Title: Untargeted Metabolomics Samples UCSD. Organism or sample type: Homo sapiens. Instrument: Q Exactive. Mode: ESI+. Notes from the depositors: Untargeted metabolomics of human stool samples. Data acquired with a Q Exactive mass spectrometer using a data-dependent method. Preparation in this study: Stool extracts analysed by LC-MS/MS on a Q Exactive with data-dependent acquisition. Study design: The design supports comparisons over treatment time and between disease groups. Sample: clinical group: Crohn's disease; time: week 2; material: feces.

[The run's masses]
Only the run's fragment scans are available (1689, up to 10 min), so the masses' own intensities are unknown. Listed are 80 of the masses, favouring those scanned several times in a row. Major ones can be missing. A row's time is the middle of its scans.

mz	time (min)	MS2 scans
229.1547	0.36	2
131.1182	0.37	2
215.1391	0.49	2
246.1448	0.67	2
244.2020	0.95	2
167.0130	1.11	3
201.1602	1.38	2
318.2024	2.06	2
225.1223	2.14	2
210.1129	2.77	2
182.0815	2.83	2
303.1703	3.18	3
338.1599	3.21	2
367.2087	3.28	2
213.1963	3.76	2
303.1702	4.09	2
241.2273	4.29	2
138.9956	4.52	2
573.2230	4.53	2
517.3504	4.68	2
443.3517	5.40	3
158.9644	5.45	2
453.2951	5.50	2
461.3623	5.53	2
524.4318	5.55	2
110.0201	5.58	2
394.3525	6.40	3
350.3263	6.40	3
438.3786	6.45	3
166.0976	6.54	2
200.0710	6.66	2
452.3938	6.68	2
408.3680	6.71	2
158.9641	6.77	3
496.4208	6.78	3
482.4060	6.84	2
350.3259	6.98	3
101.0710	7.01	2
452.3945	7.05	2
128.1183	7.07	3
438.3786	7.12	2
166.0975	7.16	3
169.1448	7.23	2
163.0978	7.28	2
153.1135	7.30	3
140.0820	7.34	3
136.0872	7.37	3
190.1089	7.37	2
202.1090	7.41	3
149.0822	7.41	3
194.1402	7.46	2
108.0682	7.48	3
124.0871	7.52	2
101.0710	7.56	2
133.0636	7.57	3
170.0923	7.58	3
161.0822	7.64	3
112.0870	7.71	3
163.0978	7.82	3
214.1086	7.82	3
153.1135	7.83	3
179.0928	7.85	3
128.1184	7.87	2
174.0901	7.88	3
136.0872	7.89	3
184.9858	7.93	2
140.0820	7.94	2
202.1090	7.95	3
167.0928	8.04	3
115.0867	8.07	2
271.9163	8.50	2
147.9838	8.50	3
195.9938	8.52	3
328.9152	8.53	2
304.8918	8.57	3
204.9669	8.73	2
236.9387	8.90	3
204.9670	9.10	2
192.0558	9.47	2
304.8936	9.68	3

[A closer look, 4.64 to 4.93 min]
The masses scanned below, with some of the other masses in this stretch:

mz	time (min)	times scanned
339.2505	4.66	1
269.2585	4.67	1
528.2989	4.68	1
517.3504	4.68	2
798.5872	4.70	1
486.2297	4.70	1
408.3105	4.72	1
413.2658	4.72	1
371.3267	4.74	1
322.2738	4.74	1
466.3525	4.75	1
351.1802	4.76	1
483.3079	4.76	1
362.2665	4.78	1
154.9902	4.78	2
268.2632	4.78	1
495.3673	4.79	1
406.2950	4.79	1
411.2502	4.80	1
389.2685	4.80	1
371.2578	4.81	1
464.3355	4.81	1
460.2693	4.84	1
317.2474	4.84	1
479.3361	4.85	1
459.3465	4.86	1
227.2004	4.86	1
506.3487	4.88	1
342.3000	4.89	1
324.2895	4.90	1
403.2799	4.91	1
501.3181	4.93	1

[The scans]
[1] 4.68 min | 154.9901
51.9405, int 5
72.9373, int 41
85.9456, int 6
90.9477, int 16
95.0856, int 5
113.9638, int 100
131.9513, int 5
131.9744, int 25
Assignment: Reads as inorganic or metal-containing ion.

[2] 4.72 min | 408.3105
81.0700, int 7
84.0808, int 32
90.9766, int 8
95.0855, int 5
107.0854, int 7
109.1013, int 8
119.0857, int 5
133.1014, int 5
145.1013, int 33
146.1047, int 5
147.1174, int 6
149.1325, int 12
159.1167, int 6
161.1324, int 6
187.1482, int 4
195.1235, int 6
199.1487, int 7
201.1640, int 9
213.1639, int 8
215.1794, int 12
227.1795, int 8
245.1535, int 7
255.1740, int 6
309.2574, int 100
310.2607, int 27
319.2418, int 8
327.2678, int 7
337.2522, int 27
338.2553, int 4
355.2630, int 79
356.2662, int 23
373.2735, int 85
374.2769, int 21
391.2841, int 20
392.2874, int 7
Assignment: Composition C24H42NO4+; not identified further. Class: Steroids and steroid derivatives.
Peak formulas, by exact mass: 391.2841 C24H39O4+ (NH3 lost); 373.2735 C24H37O3+ (H2O + NH3 lost); 355.2630 C24H35O2+ (2 H2O + NH3 lost); 337.2522 C24H33O+; 327.2678 C23H35O+; 319.2418 C24H31+; 309.2574 C23H33+; 215.1794 C16H23+; 213.1639 C16H21+; 201.1640 C15H21+; 199.1487 C15H19+; 187.1482 C14H19+; 161.1324 C12H17+; 159.1167 C12H15+; 149.1325 C11H17+; 147.1174 C11H15+; 145.1013 C11H13+; 133.1014 C10H13+; 119.0857 C9H11+; 109.1013 C8H13+; 107.0854 C8H11+; 95.0855 C7H11+; 81.0700 C6H9+

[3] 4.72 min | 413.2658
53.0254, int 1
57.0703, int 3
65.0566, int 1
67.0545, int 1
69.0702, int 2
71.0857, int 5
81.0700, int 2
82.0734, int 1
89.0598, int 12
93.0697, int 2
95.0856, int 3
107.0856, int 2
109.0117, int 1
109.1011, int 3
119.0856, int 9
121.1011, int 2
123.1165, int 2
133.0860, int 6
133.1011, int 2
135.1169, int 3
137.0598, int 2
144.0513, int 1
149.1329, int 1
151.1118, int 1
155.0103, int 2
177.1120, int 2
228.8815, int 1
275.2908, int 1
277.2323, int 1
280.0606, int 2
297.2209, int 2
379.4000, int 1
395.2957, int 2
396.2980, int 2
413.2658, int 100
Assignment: Tentative composition C24H38NaO4+.
Peak formulas, by exact mass: 413.2658 precursor; 297.2209 C21H29O+; 151.1118 C10H15O+; 149.1329 C11H17+; 137.0598 C8H9O2+; 135.1169 C10H15+; 133.1011 C10H13+; 123.1165 C9H15+; 121.1011 C9H13+; 119.0856 C9H11+; 109.1011 C8H13+; 107.0856 C8H11+; 95.0856 C7H11+; 93.0697 C7H9+; 81.0700 C6H9+; 71.0857 C5H11+; 69.0702 C5H9+; 67.0545 C5H7+; 57.0703 C4H9+

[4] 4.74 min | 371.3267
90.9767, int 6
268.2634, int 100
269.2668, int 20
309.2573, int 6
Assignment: Composition C21H43N2O3+; not identified further.
Peak formulas, by exact mass: 268.2634 C17H34NO+

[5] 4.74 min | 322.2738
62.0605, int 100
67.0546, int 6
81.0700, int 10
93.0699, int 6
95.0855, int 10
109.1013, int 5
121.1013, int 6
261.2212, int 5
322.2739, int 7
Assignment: Tentatively the lipid NAE 18:3 (C20H35NO2, [M+H]+).
Peak formulas, by exact mass: 322.2739 precursor; 261.2212 C18H29O+ (C2H7NO lost); 121.1013 C9H13+; 109.1013 C8H13+; 95.0855 C7H11+; 93.0699 C7H9+; 81.0700 C6H9+; 67.0546 C5H7+; 62.0605 C2H8NO+

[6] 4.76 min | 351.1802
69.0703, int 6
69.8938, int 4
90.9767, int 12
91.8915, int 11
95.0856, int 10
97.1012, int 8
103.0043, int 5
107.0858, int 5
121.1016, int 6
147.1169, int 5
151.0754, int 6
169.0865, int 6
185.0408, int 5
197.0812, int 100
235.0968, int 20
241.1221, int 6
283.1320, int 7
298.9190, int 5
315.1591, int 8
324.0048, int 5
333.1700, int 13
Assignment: Ion C19H27O6+, likely [M+H]+ of C19H26O6; structure open.
Peak formulas, by exact mass: 333.1700 C19H25O5+ (H2O lost); 315.1591 C19H23O4+ (2 H2O lost); 241.1221 C16H17O2+; 235.0968 C13H15O4+; 197.0812 C10H13O4+; 169.0865 C9H13O3+; 151.0754 C9H11O2+; 147.1169 C11H15+; 121.1016 C9H13+; 107.0858 C8H11+; 97.1012 C7H13+; 95.0856 C7H11+; 69.0703 C5H9+

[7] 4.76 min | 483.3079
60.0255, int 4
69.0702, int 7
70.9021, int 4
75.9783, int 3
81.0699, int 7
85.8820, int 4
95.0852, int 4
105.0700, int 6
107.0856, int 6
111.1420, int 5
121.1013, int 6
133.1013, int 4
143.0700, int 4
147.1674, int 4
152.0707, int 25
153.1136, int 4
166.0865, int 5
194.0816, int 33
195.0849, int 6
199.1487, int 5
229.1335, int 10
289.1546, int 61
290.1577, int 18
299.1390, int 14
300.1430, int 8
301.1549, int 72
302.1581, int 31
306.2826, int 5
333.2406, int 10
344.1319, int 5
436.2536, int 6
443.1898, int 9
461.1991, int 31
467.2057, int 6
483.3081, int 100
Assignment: Tentative composition C28H44NaO5+. This scan alone may not settle the call. Much of the strong signal is not assigned to this ion.

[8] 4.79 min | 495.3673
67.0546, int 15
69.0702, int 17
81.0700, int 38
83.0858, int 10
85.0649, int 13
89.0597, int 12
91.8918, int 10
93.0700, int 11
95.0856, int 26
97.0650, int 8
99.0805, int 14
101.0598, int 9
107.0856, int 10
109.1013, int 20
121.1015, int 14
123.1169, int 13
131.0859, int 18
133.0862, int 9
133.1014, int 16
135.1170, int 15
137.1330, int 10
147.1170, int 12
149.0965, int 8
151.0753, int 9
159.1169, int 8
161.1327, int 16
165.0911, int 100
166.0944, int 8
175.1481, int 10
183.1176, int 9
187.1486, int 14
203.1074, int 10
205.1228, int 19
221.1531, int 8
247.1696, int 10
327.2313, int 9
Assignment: Ion C29H51O6+, likely [M+H]+ of C29H50O6; structure open.
Peak formulas, by exact mass: 247.1696 C16H23O2+; 221.1531 C14H21O2+; 205.1228 C13H17O2+; 203.1074 C13H15O2+; 187.1486 C14H19+; 183.1176 C14H15+; 175.1481 C13H19+; 165.0911 C10H13O2+; 161.1327 C12H17+; 159.1169 C12H15+; 151.0753 C9H11O2+; 149.0965 C10H13O+; 147.1170 C11H15+; 137.1330 C10H17+; 135.1170 C10H15+; 133.1014 C10H13+; 131.0859 C10H11+; 123.1169 C9H15+; 121.1015 C9H13+; 109.1013 C8H13+; 107.0856 C8H11+; 101.0598 C5H9O2+; 99.0805 C6H11O+; 97.0650 C6H9O+; 95.0856 C7H11+; 93.0700 C7H9+; 85.0649 C5H9O+; 83.0858 C6H11+; 81.0700 C6H9+; 69.0702 C5H9+; 67.0546 C5H7+

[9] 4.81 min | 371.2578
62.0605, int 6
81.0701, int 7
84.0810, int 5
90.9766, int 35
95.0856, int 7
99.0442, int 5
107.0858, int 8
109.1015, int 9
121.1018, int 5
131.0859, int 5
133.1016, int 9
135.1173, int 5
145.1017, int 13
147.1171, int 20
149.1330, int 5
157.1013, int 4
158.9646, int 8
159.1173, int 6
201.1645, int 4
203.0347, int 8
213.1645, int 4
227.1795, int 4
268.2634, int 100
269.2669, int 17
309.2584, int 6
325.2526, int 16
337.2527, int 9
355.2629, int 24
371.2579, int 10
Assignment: Composition C24H35O3+; not identified further. This scan alone may not settle the call. Much of the strong signal is not assigned to this ion.

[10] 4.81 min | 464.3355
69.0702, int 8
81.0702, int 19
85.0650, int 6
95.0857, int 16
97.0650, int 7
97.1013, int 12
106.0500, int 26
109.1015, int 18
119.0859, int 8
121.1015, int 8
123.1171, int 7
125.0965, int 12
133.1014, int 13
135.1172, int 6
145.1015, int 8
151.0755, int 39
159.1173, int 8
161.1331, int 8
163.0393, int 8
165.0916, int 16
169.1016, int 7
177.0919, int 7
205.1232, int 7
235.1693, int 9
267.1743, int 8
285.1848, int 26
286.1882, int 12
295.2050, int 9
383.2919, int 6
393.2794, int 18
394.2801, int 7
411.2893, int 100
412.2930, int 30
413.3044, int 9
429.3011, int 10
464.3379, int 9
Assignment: Tentative composition C27H46NO5+.
Peak formulas, by exact mass: 464.3379 precursor; 429.3011 C27H41O4+ (H2O + NH3 lost); 411.2893 C27H39O3+ (2 H2O + NH3 lost); 393.2794 C27H37O2+; 235.1693 C15H23O2+; 205.1232 C13H17O2+; 177.0919 C11H13O2+; 169.1016 C13H13+; 165.0916 C10H13O2+; 163.0393 C9H7O3+; 161.1331 C12H17+; 159.1173 C12H15+; 151.0755 C9H11O2+; 145.1015 C11H13+; 135.1172 C10H15+; 133.1014 C10H13+; 125.0965 C8H13O+; 123.1171 C9H15+; 121.1015 C9H13+; 119.0859 C9H11+; 109.1015 C8H13+; 97.1013 C7H13+; 97.0650 C6H9O+; 95.0857 C7H11+; 85.0650 C5H9O+; 81.0702 C6H9+; 69.0702 C5H9+

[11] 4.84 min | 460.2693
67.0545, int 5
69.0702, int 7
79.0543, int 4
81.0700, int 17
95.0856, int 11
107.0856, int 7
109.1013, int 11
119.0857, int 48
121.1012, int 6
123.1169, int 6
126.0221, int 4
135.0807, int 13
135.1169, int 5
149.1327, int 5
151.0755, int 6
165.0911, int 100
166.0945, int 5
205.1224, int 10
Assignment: Tentative composition C26H38NO6+. The call may need more than this one scan.
Peak formulas, by exact mass: 205.1224 C13H17O2+; 165.0911 C10H13O2+; 151.0755 C9H11O2+; 149.1327 C11H17+; 135.1169 C10H15+; 135.0807 C9H11O+; 123.1169 C9H15+; 121.1012 C9H13+; 119.0857 C9H11+; 109.1013 C8H13+; 107.0856 C8H11+; 95.0856 C7H11+; 81.0700 C6H9+; 79.0543 C6H7+; 69.0702 C5H9+; 67.0545 C5H7+

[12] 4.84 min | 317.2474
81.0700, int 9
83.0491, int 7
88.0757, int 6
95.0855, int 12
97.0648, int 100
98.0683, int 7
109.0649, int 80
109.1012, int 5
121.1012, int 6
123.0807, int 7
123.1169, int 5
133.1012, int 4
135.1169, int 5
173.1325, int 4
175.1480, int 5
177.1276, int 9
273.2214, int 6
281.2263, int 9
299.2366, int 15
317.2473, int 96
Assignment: Tentatively 20-hydroxypregn-4-en-3-one, CC(O)C1CCC2C3CCC4=CC(=O)CCC4(C)C3CCC12C (C21H32O2, [M+H]+).
Peak formulas, by exact mass: 317.2473 precursor; 299.2366 C21H31O+ (H2O lost); 281.2263 C21H29+ (2 H2O lost); 273.2214 C19H29O+ (C2H4O lost); 177.1276 C12H17O+; 175.1480 C13H19+; 173.1325 C13H17+; 135.1169 C10H15+; 133.1012 C10H13+; 123.1169 C9H15+; 123.0807 C8H11O+; 121.1012 C9H13+; 109.1012 C8H13+; 109.0649 C7H9O+; 97.0648 C6H9O+; 95.0855 C7H11+; 83.0491 C5H7O+; 81.0700 C6H9+
Candidates for C21H32O2 [M+H]+, with the chance of each: 20-hydroxypregn-4-en-3-one, CC(O)C1CCC2C3CCC4=CC(=O)CCC4(C)C3CCC12C: 0.56; Calusterone, CC1CC2=CC(=O)CCC2(C)C2CCC3(C)C(CCC3(C)O)C12: 0.07; CC1CC2=CC(=O)CCC2(C)C2CCC3(C)C(O)CCC3C12C: 0.04; something else: 0.33

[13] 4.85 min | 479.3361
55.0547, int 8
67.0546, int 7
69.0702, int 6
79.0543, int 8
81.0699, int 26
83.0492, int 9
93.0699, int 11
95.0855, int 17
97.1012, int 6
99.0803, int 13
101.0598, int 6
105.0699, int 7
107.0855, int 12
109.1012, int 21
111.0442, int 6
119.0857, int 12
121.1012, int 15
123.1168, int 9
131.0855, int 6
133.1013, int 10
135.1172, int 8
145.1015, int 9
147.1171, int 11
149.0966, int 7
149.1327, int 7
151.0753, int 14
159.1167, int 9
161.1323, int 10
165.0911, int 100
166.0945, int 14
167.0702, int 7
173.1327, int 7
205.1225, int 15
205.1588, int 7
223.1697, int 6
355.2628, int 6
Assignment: Ion C28H47O6+, likely [M+H]+ of C28H46O6; structure open.
Peak formulas, by exact mass: 223.1697 C14H23O2+; 205.1588 C14H21O+; 205.1225 C13H17O2+; 173.1327 C13H17+; 167.0702 C9H11O3+; 165.0911 C10H13O2+; 161.1323 C12H17+; 159.1167 C12H15+; 151.0753 C9H11O2+; 149.1327 C11H17+; 149.0966 C10H13O+; 147.1171 C11H15+; 145.1015 C11H13+; 135.1172 C10H15+; 133.1013 C10H13+; 131.0855 C10H11+; 123.1168 C9H15+; 121.1012 C9H13+; 119.0857 C9H11+; 111.0442 C6H7O2+; 109.1012 C8H13+; 107.0855 C8H11+; 105.0699 C8H9+; 101.0598 C5H9O2+; 99.0803 C6H11O+; 97.1012 C7H13+; 95.0855 C7H11+; 93.0699 C7H9+; 83.0492 C5H7O+; 81.0699 C6H9+; 79.0543 C6H7+; 69.0702 C5H9+; 67.0546 C5H7+; 55.0547 C4H7+

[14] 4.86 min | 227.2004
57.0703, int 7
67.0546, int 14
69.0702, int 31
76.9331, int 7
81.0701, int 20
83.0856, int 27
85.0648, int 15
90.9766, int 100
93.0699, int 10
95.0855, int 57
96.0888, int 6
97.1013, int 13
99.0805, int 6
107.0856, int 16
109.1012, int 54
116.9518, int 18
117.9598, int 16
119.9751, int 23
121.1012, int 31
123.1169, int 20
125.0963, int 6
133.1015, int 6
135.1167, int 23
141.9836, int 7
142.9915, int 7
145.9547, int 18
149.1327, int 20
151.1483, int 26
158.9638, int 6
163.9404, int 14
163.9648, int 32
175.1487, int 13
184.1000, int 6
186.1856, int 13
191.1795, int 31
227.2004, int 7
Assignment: Ion C14H27O2+, likely [M+H]+ of C14H26O2; structure open.
Peak formulas, by exact mass: 227.2004 precursor; 191.1795 C14H23+ (2 H2O lost); 175.1487 C13H19+; 151.1483 C11H19+ (C3H8O2 lost); 149.1327 C11H17+; 125.0963 C8H13O+; 123.1169 C9H15+; 121.1012 C9H13+; 109.1012 C8H13+; 107.0856 C8H11+; 99.0805 C6H11O+; 97.1013 C7H13+; 95.0855 C7H11+; 93.0699 C7H9+; 85.0648 C5H9O+; 83.0856 C6H11+; 81.0701 C6H9+; 69.0702 C5H9+; 67.0546 C5H7+; 57.0703 C4H9+

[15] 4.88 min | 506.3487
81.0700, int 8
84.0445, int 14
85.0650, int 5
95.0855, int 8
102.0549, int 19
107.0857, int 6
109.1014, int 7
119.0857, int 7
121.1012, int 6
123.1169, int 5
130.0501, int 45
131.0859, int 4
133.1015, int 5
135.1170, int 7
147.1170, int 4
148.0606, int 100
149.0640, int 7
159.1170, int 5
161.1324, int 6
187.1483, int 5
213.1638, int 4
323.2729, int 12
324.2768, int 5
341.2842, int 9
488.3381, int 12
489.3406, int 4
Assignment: Tentatively glutamylolithocholic acid, CC(CCC(=O)NC(CCC(=O)O)C(=O)O)C1CCC2C3CCC4CC(O)CCC4(C)C3CCC12C or a related isomer (C29H47NO6, [M+H]+).
Peak formulas, by exact mass: 488.3381 C29H46NO5+ (H2O lost); 341.2842 C24H37O+; 323.2729 C24H35+; 213.1638 C16H21+; 187.1483 C14H19+; 161.1324 C12H17+; 159.1170 C12H15+; 148.0606 C5H10NO4+; 147.1170 C11H15+; 135.1170 C10H15+; 133.1015 C10H13+; 131.0859 C10H11+; 130.0501 C5H8NO3+; 123.1169 C9H15+; 121.1012 C9H13+; 119.0857 C9H11+; 109.1014 C8H13+; 107.0857 C8H11+; 102.0549 C4H8NO2+; 95.0855 C7H11+; 85.0650 C5H9O+; 84.0445 C4H6NO+; 81.0700 C6H9+
Candidates for C29H47NO6 [M+H]+, with the chance of each: glutamylolithocholic acid, CC(CCC(=O)NC(CCC(=O)O)C(=O)O)C1CCC2C3CCC4CC(O)CCC4(C)C3CCC12C: 0.32; something else: 0.68

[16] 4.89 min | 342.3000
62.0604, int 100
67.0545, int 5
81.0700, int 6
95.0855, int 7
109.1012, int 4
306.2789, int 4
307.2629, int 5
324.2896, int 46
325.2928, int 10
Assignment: Ion C20H40NO3+, likely [M+H]+ of C20H39NO3; structure open.
Peak formulas, by exact mass: 324.2896 C20H38NO2+ (H2O lost); 307.2629 C20H35O2+ (H2O + NH3 lost); 306.2789 C20H36NO+ (2 H2O lost); 109.1012 C8H13+; 95.0855 C7H11+; 81.0700 C6H9+; 67.0545 C5H7+; 62.0604 C2H8NO+

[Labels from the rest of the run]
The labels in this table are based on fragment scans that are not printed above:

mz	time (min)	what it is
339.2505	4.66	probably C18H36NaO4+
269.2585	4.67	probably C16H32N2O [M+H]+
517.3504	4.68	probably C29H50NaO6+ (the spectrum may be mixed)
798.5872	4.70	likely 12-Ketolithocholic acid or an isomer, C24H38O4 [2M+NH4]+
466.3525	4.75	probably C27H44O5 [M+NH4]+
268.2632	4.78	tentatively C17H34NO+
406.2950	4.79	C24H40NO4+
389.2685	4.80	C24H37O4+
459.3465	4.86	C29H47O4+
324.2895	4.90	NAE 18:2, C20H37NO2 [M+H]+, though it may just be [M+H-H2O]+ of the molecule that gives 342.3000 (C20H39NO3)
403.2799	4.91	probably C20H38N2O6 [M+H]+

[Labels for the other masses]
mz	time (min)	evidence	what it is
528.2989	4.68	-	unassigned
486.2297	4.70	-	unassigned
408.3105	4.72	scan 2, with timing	probably [M+NH4]+ of the molecule that gives 798.5872 (likely 12-Ketolithocholic acid or an isomer)
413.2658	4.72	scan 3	tentatively C24H38NaO4+
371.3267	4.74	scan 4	C21H43N2O3+
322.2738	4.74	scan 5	tentatively NAE 18:3, C20H35NO2 [M+H]+
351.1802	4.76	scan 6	probably C19H26O6 [M+H]+
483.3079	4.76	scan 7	tentatively C28H44NaO5+ (the spectrum may be mixed)
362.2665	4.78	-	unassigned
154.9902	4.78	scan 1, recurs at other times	probably an inorganic or metal-containing ion (perhaps background, or a peak's tail)
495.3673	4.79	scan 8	probably C29H50O6 [M+H]+
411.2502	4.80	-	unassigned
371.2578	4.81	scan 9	probably C24H35O3+ (the spectrum may be mixed)
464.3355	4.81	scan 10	tentatively C27H46NO5+
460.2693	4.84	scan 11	tentatively C26H38NO6+
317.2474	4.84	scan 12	tentatively 20-hydroxypregn-4-en-3-one, C21H32O2 [M+H]+
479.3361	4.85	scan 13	probably C28H46O6 [M+H]+
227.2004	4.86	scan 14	probably C14H26O2 [M+H]+
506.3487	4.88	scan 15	tentatively glutamylolithocholic acid or an isomer, C29H47NO6 [M+H]+
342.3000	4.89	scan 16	probably C20H39NO3 [M+H]+
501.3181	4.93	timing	probably [M+Na]+ of the molecule that gives 479.3361 (C28H46O6)

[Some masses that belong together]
- At 4.70 min, 2 masses probably come from one molecule, likely 12-Ketolithocholic acid or an isomer (C24H38O4): 798.5872 [2M+NH4]+ and 408.3105 [M+NH4]+.
- At 4.85 min, 2 masses probably come from one molecule, C28H46O6: 479.3361 [M+H]+ and 501.3181 [M+Na]+.